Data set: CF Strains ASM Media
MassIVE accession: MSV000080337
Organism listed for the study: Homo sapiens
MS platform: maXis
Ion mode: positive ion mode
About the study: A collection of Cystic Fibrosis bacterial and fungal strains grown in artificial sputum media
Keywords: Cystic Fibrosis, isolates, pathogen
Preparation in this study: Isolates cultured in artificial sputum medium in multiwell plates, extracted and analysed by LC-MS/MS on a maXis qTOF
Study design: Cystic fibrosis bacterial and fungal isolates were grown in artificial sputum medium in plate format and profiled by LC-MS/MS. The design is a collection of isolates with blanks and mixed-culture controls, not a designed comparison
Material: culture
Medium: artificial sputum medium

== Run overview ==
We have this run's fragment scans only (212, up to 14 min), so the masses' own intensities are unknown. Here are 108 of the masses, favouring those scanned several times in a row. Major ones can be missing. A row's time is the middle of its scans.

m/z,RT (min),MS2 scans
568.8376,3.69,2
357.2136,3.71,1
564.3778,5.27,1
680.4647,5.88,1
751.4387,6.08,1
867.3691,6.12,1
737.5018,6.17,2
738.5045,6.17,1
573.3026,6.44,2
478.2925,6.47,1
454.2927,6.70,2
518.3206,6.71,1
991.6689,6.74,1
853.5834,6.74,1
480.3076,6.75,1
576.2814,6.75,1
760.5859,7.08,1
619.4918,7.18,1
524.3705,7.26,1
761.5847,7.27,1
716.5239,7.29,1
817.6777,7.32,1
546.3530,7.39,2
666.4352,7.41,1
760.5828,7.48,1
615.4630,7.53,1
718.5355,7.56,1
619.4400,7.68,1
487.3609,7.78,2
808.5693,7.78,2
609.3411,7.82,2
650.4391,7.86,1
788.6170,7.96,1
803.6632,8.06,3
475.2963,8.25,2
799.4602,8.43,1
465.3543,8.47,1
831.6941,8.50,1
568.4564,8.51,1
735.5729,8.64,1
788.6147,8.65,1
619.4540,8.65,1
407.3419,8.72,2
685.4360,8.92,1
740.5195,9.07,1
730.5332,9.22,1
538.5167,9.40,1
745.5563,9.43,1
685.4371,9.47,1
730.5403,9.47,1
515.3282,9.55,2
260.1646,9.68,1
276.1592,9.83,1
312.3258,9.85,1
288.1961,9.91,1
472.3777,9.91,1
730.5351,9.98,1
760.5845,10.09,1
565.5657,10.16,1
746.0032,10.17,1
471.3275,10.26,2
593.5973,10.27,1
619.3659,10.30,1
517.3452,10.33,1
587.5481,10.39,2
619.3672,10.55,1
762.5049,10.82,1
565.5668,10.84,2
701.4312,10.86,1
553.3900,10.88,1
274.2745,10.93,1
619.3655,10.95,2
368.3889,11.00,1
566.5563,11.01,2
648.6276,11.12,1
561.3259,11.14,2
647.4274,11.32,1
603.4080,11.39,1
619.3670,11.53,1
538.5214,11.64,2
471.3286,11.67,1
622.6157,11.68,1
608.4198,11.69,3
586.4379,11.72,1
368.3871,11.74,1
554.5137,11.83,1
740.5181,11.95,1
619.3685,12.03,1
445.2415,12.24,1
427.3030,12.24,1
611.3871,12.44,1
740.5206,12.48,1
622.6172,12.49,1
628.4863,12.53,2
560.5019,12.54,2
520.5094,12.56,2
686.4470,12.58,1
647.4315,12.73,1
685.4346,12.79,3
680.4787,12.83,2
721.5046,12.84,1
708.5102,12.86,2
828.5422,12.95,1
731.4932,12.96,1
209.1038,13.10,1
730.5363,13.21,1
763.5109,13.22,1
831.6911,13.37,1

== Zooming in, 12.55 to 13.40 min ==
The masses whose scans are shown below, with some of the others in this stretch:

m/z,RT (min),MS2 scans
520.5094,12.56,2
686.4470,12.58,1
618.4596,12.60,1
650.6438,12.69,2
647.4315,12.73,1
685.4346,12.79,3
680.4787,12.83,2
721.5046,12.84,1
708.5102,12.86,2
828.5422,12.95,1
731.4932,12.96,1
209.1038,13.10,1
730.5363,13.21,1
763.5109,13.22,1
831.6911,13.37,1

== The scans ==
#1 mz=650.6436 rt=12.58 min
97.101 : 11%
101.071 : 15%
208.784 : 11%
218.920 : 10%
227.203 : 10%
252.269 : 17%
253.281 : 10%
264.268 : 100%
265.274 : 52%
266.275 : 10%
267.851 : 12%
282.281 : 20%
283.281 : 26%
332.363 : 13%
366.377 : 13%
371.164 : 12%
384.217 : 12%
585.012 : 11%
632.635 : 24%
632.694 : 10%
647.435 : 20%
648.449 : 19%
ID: The fragments point to ceramide: Cer 18:1;O2/24:0, C42H83NO3, [M+H]+. Double-bond positions are not determined.
Fragment ions:
  632.635: C42H82NO2+ (H2O lost)
  282.281: C18H36NO+
  264.268: C18H34N+
  252.269: C17H34N+
  97.101: C7H13+

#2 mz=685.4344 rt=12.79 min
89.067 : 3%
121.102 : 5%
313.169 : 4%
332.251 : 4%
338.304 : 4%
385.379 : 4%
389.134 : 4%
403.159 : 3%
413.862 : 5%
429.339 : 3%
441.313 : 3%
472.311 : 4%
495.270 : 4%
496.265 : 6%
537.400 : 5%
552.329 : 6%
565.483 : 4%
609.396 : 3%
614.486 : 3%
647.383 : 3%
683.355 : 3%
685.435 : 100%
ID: The ion is C42H63NaO4P+. This ion alone may not settle the call.

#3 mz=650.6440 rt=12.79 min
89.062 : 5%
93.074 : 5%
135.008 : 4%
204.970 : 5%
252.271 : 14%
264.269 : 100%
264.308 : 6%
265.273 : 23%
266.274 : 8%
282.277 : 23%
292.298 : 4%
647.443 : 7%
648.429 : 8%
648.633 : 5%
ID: Level 3: Cer 18:1;O2/24:0 | C42H83NO3 | [M+H]+.
Fragment ions:
  292.298: C20H38N+
  282.277: C18H36NO+
  264.269: C18H34N+
  252.271: C17H34N+

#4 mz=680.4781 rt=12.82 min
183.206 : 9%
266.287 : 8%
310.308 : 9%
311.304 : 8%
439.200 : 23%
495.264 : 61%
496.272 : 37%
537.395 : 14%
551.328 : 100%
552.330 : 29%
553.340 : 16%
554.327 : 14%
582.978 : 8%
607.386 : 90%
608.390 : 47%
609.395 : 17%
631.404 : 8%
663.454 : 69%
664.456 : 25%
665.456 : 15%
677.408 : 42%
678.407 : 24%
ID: Best ion formula, uncertain: C42H67NO4P+. Estimated probability 0.57.
Fragment ions:
  663.454: C42H64O4P+ (NH3 lost)
  608.390: C37H55NO4P+ (C5H12 lost)
  607.386: C38H56O4P+ (C4H11N lost)
  553.340: C34H50O4P+
  551.328: C34H48O4P+
  495.264: C30H40O4P+
  439.200: C26H32O4P+
  310.308: C20H40NO+

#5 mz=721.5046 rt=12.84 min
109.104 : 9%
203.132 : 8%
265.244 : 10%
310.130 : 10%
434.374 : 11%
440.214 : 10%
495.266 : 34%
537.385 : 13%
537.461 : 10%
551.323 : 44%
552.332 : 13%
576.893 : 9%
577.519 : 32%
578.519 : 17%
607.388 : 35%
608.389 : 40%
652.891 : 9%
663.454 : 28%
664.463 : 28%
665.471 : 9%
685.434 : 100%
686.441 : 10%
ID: Best ion formula, uncertain: C44H70N2O4P+. This ion alone may not settle the call. Estimated probability 0.73.
Fragment ions:
  665.471: C42H66O4P+ (C2H4N2 lost)
  663.454: C42H64O4P+ (C2H6N2 lost)
  608.389: C37H55NO4P+
  607.388: C38H56O4P+
  495.266: C30H40O4P+
  434.374: C24H53NO3P+

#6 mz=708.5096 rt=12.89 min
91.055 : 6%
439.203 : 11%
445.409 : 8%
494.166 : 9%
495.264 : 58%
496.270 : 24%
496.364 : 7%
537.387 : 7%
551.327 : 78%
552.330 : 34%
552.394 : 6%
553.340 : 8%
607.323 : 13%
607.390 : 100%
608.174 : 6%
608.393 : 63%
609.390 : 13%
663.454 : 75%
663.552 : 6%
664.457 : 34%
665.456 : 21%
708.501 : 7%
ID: Mass differences fit C2H7N to 663.454. Fragments with one fitting formula: 91.055 C7H7+.

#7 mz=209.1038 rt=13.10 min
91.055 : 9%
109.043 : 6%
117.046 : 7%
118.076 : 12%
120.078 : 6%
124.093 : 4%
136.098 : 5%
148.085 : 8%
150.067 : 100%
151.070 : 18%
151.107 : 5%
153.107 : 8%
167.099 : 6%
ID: Tentative formulas, best first: C9H13N4O2+ 0.09.

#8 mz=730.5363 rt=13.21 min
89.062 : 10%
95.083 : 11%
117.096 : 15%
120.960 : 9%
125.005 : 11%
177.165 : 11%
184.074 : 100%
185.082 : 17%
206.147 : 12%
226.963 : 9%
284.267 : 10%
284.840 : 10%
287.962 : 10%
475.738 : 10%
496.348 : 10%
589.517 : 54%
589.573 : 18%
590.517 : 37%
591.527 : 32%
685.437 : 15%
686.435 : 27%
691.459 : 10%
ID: Best ion formula, uncertain: C40H77NO8P+. Estimated probability 0.85. Likely class: Glycerophospholipids.
Fragment ions:
  590.517: C37H68NO4+
  589.517: C38H69O4+
  185.082: C9H13O4+
  177.165: C13H21+

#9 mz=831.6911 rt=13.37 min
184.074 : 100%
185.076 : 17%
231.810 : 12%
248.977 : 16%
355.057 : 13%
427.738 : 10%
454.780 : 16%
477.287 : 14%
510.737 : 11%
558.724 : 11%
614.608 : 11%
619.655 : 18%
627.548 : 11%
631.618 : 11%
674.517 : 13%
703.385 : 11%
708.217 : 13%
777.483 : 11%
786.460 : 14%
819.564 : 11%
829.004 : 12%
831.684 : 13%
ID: Likely the lipid SM 42:1;O3 (C47H95N2O7P, [M+H]+). This scan alone may not settle the call. Estimated probability 0.70.
Fragment ions:
  674.517: C37H73NO7P+
  627.548: C38H76O4P+
  619.655: C41H83N2O+
  614.608: C38H80NO4+
  184.074: C5H15NO4P+

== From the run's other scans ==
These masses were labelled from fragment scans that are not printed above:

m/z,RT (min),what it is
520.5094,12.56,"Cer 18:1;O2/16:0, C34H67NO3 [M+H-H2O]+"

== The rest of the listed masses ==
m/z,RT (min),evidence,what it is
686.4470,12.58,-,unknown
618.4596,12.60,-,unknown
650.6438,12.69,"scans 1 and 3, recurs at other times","Cer 18:1;O2/24:0, C42H83NO3 [M+H]+ (perhaps background, or a peak's tail)"
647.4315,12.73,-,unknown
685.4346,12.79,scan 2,probably C42H63NaO4P+
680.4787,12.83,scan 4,tentatively C42H67NO4P+
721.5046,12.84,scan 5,tentatively C44H70N2O4P+
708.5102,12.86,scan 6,unknown
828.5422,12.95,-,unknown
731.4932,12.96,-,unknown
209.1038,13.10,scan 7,unknown
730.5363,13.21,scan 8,tentatively C40H77NO8P+
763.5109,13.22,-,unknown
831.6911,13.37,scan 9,"likely SM 42:1;O3, C47H95N2O7P [M+H]+"